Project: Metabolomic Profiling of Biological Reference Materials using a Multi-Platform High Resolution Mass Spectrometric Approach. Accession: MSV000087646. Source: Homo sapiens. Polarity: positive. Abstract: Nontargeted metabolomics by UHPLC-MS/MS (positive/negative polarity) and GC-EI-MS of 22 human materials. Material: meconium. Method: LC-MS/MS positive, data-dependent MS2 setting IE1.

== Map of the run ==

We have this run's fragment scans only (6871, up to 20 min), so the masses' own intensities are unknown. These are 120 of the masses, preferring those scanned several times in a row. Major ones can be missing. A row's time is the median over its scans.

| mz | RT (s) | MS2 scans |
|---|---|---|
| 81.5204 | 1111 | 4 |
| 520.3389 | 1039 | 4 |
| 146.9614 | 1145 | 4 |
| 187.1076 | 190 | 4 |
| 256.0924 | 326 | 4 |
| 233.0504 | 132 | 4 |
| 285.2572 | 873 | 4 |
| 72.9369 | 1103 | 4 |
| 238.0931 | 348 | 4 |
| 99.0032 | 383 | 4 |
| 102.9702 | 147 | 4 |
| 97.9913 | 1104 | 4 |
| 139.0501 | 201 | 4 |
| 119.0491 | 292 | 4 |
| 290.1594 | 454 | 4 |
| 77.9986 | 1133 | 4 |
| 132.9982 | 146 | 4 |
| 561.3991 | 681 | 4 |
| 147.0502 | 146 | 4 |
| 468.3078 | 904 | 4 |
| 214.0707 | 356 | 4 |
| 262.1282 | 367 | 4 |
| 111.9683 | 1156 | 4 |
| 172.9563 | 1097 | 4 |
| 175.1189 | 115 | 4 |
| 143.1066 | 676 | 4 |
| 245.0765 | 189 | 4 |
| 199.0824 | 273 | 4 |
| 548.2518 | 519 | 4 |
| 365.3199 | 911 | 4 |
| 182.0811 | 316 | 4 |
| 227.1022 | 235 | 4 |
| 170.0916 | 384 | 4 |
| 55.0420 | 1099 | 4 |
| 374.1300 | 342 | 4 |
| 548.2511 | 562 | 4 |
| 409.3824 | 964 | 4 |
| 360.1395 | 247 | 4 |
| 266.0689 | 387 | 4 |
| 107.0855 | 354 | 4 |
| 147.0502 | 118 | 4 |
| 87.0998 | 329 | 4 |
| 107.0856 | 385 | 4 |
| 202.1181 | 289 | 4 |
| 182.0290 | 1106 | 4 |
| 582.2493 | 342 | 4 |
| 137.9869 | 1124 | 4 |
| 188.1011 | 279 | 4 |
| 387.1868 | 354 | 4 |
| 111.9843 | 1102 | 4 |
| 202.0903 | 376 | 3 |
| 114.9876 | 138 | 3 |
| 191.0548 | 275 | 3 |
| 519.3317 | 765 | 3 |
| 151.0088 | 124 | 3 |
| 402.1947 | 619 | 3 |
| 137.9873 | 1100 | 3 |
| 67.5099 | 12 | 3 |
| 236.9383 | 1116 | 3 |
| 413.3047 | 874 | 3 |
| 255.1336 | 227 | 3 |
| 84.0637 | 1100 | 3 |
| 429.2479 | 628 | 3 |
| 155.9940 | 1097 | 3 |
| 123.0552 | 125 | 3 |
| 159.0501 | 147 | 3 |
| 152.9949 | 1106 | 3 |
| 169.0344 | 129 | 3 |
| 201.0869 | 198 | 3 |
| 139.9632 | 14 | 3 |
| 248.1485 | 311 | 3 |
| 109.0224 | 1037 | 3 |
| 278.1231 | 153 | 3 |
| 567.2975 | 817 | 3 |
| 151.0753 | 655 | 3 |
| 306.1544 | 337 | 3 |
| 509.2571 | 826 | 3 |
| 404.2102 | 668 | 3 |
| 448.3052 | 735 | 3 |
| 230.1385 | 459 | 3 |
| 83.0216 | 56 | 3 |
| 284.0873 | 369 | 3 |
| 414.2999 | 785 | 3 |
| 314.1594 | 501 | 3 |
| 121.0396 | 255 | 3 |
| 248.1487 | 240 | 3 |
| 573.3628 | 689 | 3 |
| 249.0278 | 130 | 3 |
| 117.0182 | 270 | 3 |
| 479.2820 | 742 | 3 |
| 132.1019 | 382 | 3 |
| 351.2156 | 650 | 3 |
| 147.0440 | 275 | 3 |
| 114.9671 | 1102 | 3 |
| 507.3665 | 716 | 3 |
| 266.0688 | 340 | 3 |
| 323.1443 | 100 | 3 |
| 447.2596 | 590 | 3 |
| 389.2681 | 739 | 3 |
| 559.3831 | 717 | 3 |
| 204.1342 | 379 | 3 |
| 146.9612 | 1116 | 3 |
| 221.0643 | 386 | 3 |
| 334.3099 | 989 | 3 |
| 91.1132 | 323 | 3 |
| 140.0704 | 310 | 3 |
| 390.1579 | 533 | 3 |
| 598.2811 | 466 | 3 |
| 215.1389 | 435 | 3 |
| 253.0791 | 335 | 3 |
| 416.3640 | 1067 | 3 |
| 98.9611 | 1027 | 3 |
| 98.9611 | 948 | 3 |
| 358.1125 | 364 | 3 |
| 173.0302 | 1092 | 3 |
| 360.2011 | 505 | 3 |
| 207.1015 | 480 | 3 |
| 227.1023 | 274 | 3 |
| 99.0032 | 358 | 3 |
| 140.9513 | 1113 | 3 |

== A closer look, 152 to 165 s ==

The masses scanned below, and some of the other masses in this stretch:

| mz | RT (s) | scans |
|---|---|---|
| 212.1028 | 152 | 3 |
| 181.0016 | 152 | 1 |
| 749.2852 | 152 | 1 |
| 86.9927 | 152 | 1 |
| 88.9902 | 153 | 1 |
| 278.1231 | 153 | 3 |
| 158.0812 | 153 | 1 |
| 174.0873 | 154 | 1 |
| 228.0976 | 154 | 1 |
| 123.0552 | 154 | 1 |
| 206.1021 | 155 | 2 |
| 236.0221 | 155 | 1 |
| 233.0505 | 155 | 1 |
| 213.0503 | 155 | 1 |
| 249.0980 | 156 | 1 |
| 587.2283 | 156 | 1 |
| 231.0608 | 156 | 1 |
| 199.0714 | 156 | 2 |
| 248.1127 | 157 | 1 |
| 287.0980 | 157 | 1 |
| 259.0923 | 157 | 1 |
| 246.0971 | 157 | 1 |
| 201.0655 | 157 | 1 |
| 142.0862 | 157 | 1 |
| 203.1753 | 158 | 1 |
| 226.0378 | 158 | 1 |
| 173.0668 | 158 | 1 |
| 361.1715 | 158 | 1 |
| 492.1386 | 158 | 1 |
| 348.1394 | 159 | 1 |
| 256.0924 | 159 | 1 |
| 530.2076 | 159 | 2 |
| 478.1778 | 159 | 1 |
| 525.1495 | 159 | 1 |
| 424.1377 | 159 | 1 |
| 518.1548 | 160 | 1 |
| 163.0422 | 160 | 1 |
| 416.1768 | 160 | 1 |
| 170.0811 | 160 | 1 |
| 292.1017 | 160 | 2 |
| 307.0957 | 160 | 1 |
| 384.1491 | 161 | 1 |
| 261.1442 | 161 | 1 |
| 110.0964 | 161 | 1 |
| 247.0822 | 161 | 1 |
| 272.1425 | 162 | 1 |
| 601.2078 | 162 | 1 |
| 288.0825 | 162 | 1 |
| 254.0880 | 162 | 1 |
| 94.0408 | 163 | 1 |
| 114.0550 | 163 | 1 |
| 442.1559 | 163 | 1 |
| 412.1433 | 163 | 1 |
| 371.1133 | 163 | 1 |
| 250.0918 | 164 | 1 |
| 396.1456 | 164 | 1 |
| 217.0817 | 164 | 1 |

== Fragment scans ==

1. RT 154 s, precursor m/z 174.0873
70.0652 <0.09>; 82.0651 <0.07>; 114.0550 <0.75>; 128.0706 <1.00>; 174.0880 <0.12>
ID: Likely formula C6H11N3O3 ([M+H]+, ion C6H12N3O3+).

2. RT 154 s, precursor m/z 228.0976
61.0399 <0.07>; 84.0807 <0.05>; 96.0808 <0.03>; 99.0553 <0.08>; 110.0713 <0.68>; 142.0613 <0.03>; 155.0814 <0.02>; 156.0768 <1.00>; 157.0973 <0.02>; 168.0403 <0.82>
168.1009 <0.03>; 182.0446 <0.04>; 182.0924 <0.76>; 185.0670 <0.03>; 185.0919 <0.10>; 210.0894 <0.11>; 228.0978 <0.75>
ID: [M+H]+ of C9H13N3O4; probably 2-(1-carboxyethylamino)-3-(1H-imidazol-5-yl)propanoic acid, CC(NC(Cc1cnc[nH]1)C(=O)O)C(=O)O or a near isomer. Class: Carboxylic acids and derivatives.
Annotated peaks:
- 228.0978 precursor
- 185.0919 C8H13N2O3+ (HNCO lost)
- 182.0924 C8H12N3O2+ (CH2O2 lost)
- 182.0446 C8H8NO4+ (CH6N2 lost)
- 168.0403 C6H6N3O3+ (C3H8O lost)
- 156.0768 C6H10N3O2+ (C3H4O2 lost)
- 110.0713 C5H8N3+
- 99.0553 C4H7N2O+
- 84.0807 C5H10N+

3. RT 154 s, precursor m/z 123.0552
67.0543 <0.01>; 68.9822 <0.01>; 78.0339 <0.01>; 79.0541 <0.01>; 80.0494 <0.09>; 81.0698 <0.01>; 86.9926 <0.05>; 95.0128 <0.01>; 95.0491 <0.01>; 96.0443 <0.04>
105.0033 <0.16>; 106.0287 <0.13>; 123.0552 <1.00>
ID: Ion formula C6H7N2O+; adduct and structure open. Class: Pyridines and derivatives.
Annotated peaks:
- 123.0552 precursor
- 106.0287 C6H4NO+ (NH3 lost)
- 96.0443 C5H6NO+ (HCN lost)
- 80.0494 C5H6N+ (HNCO lost)
- 78.0339 C5H4N+ (CH3NO lost)

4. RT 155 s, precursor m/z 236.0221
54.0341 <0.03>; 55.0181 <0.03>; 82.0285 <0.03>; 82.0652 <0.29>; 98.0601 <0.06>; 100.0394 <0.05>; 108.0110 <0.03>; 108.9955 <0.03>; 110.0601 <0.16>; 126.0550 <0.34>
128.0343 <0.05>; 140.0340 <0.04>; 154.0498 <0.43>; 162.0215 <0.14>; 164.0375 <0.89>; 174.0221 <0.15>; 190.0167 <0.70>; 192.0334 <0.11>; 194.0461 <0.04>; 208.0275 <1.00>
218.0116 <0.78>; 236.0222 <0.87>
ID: Ion formula C7H10NO6S+; adduct and structure open.
Annotated peaks:
- 236.0222 precursor
- 218.0116 C7H8NO5S+ (H2O lost)
- 208.0275 C6H10NO5S+ (CO lost)
- 192.0334 C6H10NO4S+ (CO2 lost)
- 190.0167 C6H8NO4S+ (CH2O2 lost)
- 174.0221 C6H8NO3S+ (CH2O3 lost)
- 164.0375 C5H10NO3S+ (C2O3 lost)
- 162.0215 C5H8NO3S+ (C2H2O3 lost)
- 154.0498 C7H8NO3+ (H2O3S lost)
- 140.0340 C6H6NO3+ (CH4O3S lost)
- 128.0343 C5H6NO3+
- 126.0550 C6H8NO2+
- 110.0601 C6H8NO+
- 100.0394 C4H6NO2+
- 98.0601 C5H8NO+
- 82.0652 C5H8N+
Chance of each structure for C7H11NO7S [M+H-H2O]+:
- O=C(O)CCC(=NCCS(=O)(=O)O)C(=O)O (in silico) (0.15)
- other (0.85)

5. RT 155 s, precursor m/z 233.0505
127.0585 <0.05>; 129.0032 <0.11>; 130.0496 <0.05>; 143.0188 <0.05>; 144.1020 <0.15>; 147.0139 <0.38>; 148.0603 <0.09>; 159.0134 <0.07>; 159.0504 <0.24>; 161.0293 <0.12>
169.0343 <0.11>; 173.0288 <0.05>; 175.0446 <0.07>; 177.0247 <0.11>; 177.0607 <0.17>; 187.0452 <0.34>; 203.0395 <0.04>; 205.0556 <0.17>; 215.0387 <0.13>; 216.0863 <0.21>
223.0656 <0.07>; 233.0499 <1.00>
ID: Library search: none. Formula: undetermined. Losses from the precursor: CO to 205.0556, CH2O2 to 187.0452, CH2O2 + H2O to 169.0343, C2H2O3 to 159.0504.

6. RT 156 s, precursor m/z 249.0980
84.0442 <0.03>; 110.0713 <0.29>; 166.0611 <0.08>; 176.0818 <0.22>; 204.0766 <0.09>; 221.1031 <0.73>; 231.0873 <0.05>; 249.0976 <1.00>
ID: Ion formula C11H13N4O3+; adduct and structure open.
Annotated peaks:
- 249.0976 precursor
- 231.0873 C11H11N4O2+ (H2O lost)
- 221.1031 C10H13N4O2+ (CO lost)
- 204.0766 C10H10N3O2+ (CH3NO lost)
- 176.0818 C9H10N3O+ (C2H3NO2 lost)
- 166.0611 C7H8N3O2+ (C4H5NO lost)
- 110.0713 C5H8N3+
- 84.0442 C4H6NO+

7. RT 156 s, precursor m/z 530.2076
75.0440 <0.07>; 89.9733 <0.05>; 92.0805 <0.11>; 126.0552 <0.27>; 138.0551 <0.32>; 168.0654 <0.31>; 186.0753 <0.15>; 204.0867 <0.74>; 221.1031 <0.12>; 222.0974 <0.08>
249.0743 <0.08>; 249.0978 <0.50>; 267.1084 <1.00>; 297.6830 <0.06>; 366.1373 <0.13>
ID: Ion formula C20H36NO15+; adduct and structure open.

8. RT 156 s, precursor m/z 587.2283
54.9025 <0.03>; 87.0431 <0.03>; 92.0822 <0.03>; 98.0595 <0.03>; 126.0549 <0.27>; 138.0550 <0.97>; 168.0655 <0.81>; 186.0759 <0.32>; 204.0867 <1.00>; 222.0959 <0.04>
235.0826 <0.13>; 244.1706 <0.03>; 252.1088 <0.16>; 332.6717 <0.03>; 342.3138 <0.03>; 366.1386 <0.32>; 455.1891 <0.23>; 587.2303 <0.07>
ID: Likely formula C22H38N2O16 ([M+H]+, ion C22H39N2O16+). Class: Organooxygen compounds.
Annotated peaks:
- 587.2303 precursor
- 366.1386 C14H24NO10+
- 204.0867 C8H14NO5+
- 186.0759 C8H12NO4+
- 168.0655 C8H10NO3+
- 138.0550 C7H8NO2+
- 126.0549 C6H8NO2+
Chance of each structure for C22H38N2O16 [M+H]+:
- beta-Gal-(1->3)-[beta-GlcNAc-(1->6)]-GalNAc, CC(=O)NC1C(OCC2OC(O)C(NC(C)=O)C(OC3OC(CO)C(O)C(O)C3O)C2O)OC(CO)C(O)C1O (0.22)
- other (0.78)

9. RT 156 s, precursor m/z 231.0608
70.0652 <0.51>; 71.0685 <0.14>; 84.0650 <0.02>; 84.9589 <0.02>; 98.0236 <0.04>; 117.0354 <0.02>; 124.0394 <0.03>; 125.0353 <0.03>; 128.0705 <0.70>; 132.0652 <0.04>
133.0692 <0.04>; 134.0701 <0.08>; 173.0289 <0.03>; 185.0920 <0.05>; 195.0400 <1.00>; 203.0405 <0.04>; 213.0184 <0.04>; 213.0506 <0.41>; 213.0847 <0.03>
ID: Ion formula probably C8H11N2O6+.
Annotated peaks:
- 213.0506 C8H9N2O5+ (H2O lost)
- 195.0400 C8H7N2O4+ (2 H2O lost)
- 132.0652 C5H10NO3+ (C3HNO3 lost)
- 128.0705 C6H10NO2+
- 70.0652 C4H8N+

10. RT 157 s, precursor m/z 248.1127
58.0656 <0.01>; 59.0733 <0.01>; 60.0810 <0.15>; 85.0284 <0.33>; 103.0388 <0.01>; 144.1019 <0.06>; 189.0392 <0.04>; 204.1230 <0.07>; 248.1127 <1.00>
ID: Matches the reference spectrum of Malonylcarnitine. Formula C10H17NO6, ion [M+H]+, structure C[N+](C)(C)CC(CC(=O)[O-])OC(=O)CC(=O)O. Shorthand CAR 3:1;O2.
Annotated peaks:
- 248.1127 precursor
- 204.1230 C9H18NO4+ (CO2 lost)
- 144.1019 C7H14NO2+ from *C(CC(=O)[O-])C[N+](C)(C)C
- 85.0284 C4H5O2+ acylcarnitine marker
- 60.0810 C3H10N+ protonated trimethylamine
- 58.0656 C3H8N+ dimethyliminium

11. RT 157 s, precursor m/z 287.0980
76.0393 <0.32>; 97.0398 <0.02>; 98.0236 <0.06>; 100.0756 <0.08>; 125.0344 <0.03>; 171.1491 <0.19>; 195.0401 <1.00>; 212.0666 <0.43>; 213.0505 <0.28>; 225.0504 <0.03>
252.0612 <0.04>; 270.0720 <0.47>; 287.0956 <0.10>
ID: Ion formula C10H15N4O6+; adduct and structure open.
Annotated peaks:
- 287.0956 precursor
- 270.0720 C10H12N3O6+ (NH3 lost)
- 213.0505 C8H9N2O5+ (C2H6N2O lost)
- 212.0666 C8H10N3O4+ (C2H5NO2 lost)
- 195.0401 C8H7N2O4+ (C2H8N2O2 lost)
- 100.0756 C5H10NO+
- 98.0236 C4H4NO2+
- 76.0393 C2H6NO2+
Chance of each structure:
- Asp-Asn-Gly, NC(=O)CC(NC(=O)C(N)CC(=O)O)C(=O)NCC(=O)O as [M+H-H2O]+ (0.04)
- NC(=O)CC1NC(=O)C(CC(=O)NCC(=O)O)NC1=O as [M+H]+ (in silico) (0.04)
- Asn-Asp-Gly, NC(=O)CC(N)C(=O)NC(CC(=O)O)C(=O)NCC(=O)O as [M+H-H2O]+ (0.03)
- other (0.89)

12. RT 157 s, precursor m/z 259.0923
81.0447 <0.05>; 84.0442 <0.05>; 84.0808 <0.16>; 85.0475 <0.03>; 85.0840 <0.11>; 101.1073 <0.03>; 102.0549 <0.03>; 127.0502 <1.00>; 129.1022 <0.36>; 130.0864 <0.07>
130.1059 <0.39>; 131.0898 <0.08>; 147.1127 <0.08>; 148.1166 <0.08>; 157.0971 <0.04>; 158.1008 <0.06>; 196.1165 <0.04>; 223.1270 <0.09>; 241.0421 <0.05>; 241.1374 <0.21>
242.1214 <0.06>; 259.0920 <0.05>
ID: Likely formula C10H14N2O6 ([M+H]+, ion C10H15N2O6+).
Annotated peaks:
- 259.0920 precursor
- 130.0864 C6H12NO2+
- 129.1022 C6H13N2O+
- 127.0502 C5H7N2O2+
- 84.0808 C5H10N+
- 84.0442 C4H6NO+
- 81.0447 C4H5N2+

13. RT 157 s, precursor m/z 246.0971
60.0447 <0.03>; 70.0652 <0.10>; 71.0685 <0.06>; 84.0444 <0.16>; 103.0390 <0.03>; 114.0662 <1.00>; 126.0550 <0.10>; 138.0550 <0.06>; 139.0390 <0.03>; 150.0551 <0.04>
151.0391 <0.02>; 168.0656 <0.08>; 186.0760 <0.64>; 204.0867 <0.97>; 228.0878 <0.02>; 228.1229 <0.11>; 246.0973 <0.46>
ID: Ion formula C10H16NO6+; adduct and structure open. Class: Organooxygen compounds.
Annotated peaks:
- 246.0973 precursor
- 204.0867 C8H14NO5+ (C2H2O lost)
- 186.0760 C8H12NO4+ (C2H4O2 lost)
- 168.0656 C8H10NO3+ (C2H6O3 lost)
- 150.0551 C8H8NO2+
- 138.0550 C7H8NO2+
- 126.0550 C6H8NO2+
- 84.0444 C4H6NO+
- 70.0652 C4H8N+
Chance of each structure for C10H15NO6 [M+H]+:
- CC(=O)OCC1OC2OC(C)=NC2C(O)C1O (0.07)
- CC(=O)OC1C(O)C(CO)OC2OC(C)=NC21 (0.04)
- other (0.89)

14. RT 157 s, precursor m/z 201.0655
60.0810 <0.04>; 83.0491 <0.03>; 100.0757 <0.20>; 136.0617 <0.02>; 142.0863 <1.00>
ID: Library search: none. Formula: undetermined.

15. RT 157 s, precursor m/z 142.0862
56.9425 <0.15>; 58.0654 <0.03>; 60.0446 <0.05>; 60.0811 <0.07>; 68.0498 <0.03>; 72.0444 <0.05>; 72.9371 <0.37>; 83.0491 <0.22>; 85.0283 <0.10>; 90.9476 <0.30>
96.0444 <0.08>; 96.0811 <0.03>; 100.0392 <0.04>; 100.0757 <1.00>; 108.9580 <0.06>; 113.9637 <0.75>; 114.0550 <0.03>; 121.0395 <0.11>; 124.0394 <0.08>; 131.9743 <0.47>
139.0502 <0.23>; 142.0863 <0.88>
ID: Ion formula C7H12NO2+; adduct and structure open.

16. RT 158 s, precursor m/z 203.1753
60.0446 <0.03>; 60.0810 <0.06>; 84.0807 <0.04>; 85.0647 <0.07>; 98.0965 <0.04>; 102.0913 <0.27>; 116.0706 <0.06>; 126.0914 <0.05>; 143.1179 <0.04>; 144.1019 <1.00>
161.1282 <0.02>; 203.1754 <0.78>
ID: Ion formula C10H23N2O2+; adduct and structure open.
Annotated peaks:
- 203.1754 precursor
- 144.1019 C7H14NO2+ (C3H9N lost)
- 143.1179 C7H15N2O+ (C3H8O lost)
- 126.0914 C7H12NO+
- 116.0706 C5H10NO2+ (C5H13N lost)
- 102.0913 C5H12NO+
- 85.0647 C5H9O+
- 60.0810 C3H10N+

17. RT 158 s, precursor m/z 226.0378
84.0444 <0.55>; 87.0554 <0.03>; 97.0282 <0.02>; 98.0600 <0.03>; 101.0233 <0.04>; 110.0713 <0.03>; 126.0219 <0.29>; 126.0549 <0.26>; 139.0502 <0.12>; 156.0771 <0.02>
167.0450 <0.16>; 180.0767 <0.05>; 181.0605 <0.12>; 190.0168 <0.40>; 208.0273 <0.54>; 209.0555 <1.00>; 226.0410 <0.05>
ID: Ion formula C6H12NO6S+; adduct and structure open. This scan alone may not settle the call.
Annotated peaks:
- 208.0273 C6H10NO5S+ (H2O lost)
- 190.0168 C6H8NO4S+ (2 H2O lost)
- 126.0549 C6H8NO2+
- 126.0219 C2H8NO3S+
- 84.0444 C4H6NO+

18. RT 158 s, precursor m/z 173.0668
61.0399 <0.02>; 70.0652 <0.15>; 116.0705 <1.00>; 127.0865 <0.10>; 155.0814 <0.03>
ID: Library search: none. Formula: undetermined. Small ions: 116.0705 C5H10NO2+, 70.0652 C4H8N+.

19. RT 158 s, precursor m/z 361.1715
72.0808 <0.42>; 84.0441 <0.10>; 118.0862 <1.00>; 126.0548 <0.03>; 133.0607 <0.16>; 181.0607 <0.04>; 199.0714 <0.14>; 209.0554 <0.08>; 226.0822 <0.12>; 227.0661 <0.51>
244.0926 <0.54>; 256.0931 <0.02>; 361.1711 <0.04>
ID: [M+H]+ of C14H24N4O7; a weak lead is Asp-Gln-Val, CC(C)C(NC(=O)C(CCC(N)=O)NC(=O)C(N)CC(=O)O)C(=O)O or something close to it.
Annotated peaks:
- 361.1711 precursor
- 244.0926 C9H14N3O5+
- 227.0661 C9H11N2O5+
- 226.0822 C9H12N3O4+
- 199.0714 C8H11N2O4+
- 181.0607 C8H9N2O3+
- 133.0607 C4H9N2O3+
- 118.0862 C5H12NO2+
- 84.0441 C4H6NO+
- 72.0808 C4H10N+

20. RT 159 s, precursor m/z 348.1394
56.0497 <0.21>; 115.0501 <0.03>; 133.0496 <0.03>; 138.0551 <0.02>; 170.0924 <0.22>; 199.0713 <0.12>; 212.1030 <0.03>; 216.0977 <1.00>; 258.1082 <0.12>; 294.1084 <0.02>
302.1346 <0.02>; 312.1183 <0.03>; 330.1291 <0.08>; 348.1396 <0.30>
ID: [M+H]+ of C13H21N3O8; best candidate, uncertain: 3-(3-amino-3-carboxypropyl)-5,6-dihydrouridine, NC(CCN1C(=O)CCN(C2OC(CO)C(O)C2O)C1=O)C(=O)O.
Annotated peaks:
- 348.1396 precursor
- 330.1291 C13H20N3O7+ (H2O lost)
- 258.1082 C10H16N3O5+ (C3H6O3 lost)
- 216.0977 C8H14N3O4+
- 199.0713 C8H11N2O4+
- 170.0924 C7H12N3O2+
- 56.0497 C3H6N+
Chance of each structure for C13H21N3O8 [M+H]+:
- 3-(3-amino-3-carboxypropyl)-5,6-dihydrouridine, NC(CCN1C(=O)CCN(C2OC(CO)C(O)C2O)C1=O)C(=O)O (0.55)
- other (0.45)

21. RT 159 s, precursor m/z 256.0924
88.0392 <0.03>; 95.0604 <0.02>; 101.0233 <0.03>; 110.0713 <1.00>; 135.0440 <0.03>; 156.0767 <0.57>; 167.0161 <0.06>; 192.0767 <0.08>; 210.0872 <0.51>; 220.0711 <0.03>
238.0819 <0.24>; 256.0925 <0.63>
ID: Likely formula C10H13N3O5 ([M+H]+, ion C10H14N3O5+).
Annotated peaks:
- 256.0925 precursor
- 238.0819 C10H12N3O4+ (H2O lost)
- 210.0872 C9H12N3O3+ (CH2O2 lost)
- 192.0767 C9H10N3O2+ (CH2O2 + H2O lost)
- 156.0767 C6H10N3O2+
- 110.0713 C5H8N3+
Chance of each structure for C10H13N3O5 [M+H]+:
- O=C(O)CCC(=O)NC(Cc1cnc[nH]1)C(=O)O (in silico) (0.10)
- other (0.90)

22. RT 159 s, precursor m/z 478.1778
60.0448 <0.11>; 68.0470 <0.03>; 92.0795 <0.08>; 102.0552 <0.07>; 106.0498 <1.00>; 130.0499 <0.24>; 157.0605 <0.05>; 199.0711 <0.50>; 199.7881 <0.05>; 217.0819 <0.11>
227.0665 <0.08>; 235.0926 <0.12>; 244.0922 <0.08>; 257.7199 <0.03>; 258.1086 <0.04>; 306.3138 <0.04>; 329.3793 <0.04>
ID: Ion formula probably C17H28N5O11+.
Annotated peaks:
- 258.1086 C10H16N3O5+
- 244.0922 C9H14N3O5+
- 235.0926 C8H15N2O6+
- 227.0665 C9H11N2O5+
- 217.0819 C8H13N2O5+
- 199.0711 C8H11N2O4+
- 157.0605 C6H9N2O3+
- 130.0499 C5H8NO3+
- 106.0498 C3H8NO3+
- 102.0552 C4H8NO2+
- 60.0448 C2H6NO+

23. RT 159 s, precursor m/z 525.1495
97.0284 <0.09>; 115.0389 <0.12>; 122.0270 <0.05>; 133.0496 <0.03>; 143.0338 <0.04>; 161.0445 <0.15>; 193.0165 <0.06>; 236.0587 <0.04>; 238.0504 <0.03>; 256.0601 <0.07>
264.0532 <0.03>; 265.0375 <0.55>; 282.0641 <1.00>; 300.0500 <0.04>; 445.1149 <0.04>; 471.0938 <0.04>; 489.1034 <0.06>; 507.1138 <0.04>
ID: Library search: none. Formula: undetermined. Small ions: 161.0445 C6H9O5+, 115.0389 C5H7O3+, 97.0284 C5H5O2+.

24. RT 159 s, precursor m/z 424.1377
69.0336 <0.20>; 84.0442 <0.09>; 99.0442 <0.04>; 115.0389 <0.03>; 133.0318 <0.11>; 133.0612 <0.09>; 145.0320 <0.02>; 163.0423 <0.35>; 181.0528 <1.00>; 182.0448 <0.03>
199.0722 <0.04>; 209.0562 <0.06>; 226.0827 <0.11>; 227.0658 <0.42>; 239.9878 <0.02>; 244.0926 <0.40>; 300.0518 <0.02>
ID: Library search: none. Candidate ion formulas, none certain: C15H26N3O9S+ 0.70. Top candidate: [M+H]+ of C15H25N3O9S. Assuming C15H26N3O9S+: fragments: 244.0926 C9H14N3O5+, 227.0658 C9H11N2O5+, 226.0827 C9H12N3O4+, 209.0562 C9H9N2O4+, 181.0528 C6H13O4S+, 163.0423 C6H11O3S+, 133.0612 C4H9N2O3+, 133.0318 C5H9O2S+, 99.0442 C5H7O2+, 84.0442 C4H6NO+, 69.0336 C4H5O+.

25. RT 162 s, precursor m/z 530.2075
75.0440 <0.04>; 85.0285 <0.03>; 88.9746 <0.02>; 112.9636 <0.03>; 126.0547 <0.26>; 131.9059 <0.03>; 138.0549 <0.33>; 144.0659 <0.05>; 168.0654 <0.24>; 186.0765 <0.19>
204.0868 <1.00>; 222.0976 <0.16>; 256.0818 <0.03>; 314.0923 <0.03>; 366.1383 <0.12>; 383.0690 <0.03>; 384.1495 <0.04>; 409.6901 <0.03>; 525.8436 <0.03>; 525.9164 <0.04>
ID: Likely formula C20H35NO15 ([M+H]+, ion C20H36NO15+). Class: Organooxygen compounds.
Annotated peaks:
- 366.1383 C14H24NO10+
- 222.0976 C8H16NO6+
- 204.0868 C8H14NO5+
- 186.0765 C8H12NO4+
- 168.0654 C8H10NO3+
- 144.0659 C6H10NO3+
- 138.0549 C7H8NO2+
- 126.0547 C6H8NO2+
- 75.0440 C3H7O2+
Chance of each structure for C20H35NO15 [M+H]+:
- Glycan Le-X Trisaccharide, CC(=O)NC1C(O)OC(CO)C(OC2OC(CO)C(O)C(O)C2O)C1OC1OC(C)C(O)C(O)C1O (0.10)
- globo-H, CC(=O)NC1C(O)OC(CO)C(O)C1OC1OC(CO)C(O)C(O)C1OC1OC(C)C(O)C(O)C1O (0.07)
- Lewis X Trisaccharide, CC(=O)NC(C=O)C(OC1OC(C)C(O)C(O)C1O)C(OC1OC(CO)C(O)C(O)C1O)C(O)CO (0.05)
- Glycan Le-A Trisaccharide, CC(=O)NC1C(O)OC(CO)C(OC2OC(C)C(O)C(O)C2O)C1OC1OC(CO)C(O)C(O)C1O (0.04)
- CC(=O)NC(C=O)C(OC1OC(CO)C(O)C(O)C1O)C(OC1OC(C)C(O)C(O)C1O)C(O)CO (0.03)
- other (0.71)

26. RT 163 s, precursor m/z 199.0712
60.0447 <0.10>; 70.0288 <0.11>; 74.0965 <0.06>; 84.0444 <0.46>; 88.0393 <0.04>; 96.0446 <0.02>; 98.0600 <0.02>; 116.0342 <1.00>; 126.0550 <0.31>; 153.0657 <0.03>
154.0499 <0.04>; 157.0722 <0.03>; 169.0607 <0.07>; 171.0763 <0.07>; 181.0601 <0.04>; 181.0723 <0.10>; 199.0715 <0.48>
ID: Ion formula C8H11N2O4+; adduct and structure open.
Annotated peaks:
- 199.0715 precursor
- 171.0763 C7H11N2O3+ (CO lost)
- 169.0607 C7H9N2O3+ (CH2O lost)
- 154.0499 C7H8NO3+ (CH3NO lost)
- 126.0550 C6H8NO2+ (C2H3NO2 lost)
- 116.0342 C4H6NO3+ (C4H5NO lost)
- 84.0444 C4H6NO+
- 70.0288 C3H4NO+
- 60.0447 C2H6NO+

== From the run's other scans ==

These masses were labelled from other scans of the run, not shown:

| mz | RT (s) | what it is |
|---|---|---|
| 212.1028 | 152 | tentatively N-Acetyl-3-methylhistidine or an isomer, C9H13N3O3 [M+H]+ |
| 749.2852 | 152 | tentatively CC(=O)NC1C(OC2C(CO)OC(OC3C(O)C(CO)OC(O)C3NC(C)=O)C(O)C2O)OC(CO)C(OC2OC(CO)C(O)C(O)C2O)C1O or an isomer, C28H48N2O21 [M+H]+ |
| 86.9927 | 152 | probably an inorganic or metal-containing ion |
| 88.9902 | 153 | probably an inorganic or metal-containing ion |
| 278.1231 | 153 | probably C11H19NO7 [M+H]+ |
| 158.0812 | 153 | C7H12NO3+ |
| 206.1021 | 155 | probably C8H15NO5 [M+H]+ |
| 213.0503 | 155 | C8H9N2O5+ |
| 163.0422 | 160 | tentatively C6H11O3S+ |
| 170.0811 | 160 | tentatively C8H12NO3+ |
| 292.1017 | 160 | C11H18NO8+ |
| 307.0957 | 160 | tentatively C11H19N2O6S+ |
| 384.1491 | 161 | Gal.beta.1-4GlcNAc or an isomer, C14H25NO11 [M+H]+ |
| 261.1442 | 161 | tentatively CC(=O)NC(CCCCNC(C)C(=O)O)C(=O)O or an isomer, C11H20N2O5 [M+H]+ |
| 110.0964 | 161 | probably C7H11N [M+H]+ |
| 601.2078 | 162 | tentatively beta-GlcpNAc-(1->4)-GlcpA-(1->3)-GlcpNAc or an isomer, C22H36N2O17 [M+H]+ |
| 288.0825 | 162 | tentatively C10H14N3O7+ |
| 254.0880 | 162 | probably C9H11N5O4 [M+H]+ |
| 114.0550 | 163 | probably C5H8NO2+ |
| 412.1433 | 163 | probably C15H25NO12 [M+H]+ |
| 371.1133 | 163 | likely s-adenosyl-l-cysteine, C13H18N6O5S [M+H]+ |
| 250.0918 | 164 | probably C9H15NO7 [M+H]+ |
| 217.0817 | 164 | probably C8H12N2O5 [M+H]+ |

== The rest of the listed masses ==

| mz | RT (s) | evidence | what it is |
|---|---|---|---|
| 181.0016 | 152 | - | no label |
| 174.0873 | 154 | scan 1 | probably C6H11N3O3 [M+H]+ |
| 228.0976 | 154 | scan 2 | likely 2-(1-carboxyethylamino)-3-(1H-imidazol-5-yl)propanoic acid or an isomer, C9H13N3O4 [M+H]+ |
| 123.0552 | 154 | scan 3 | C6H7N2O+ |
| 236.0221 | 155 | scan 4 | C7H10NO6S+ |
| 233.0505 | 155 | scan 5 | no label |
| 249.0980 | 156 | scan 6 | C11H13N4O3+ |
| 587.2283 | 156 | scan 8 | probably C22H38N2O16 [M+H]+ |
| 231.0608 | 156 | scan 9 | tentatively C8H11N2O6+ |
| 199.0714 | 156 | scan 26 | C8H11N2O4+ |
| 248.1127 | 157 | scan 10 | putatively Malonylcarnitine, C10H17NO6 [M+H]+ |
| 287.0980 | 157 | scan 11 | C10H15N4O6+ |
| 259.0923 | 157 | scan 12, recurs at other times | probably C10H14N2O6 [M+H]+ (perhaps background, or a peak's tail) |
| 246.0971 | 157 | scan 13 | C10H16NO6+ |
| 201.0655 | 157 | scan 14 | no label |
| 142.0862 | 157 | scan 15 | probably C7H12NO2+ |
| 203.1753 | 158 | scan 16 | C10H23N2O2+ |
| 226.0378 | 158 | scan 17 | probably C6H12NO6S+ |
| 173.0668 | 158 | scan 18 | no label |
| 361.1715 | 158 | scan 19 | tentatively Asp-Gln-Val or an isomer, C14H24N4O7 [M+H]+ |
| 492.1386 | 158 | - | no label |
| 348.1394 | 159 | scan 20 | tentatively 3-(3-amino-3-carboxypropyl)-5,6-dihydrouridine, C13H21N3O8 [M+H]+ |
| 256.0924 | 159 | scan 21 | probably C10H13N3O5 [M+H]+ |
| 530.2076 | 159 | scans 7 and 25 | probably C20H35NO15 [M+H]+ |
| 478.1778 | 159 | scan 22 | tentatively C17H28N5O11+ |
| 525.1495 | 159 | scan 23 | no label |
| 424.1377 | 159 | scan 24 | no label |
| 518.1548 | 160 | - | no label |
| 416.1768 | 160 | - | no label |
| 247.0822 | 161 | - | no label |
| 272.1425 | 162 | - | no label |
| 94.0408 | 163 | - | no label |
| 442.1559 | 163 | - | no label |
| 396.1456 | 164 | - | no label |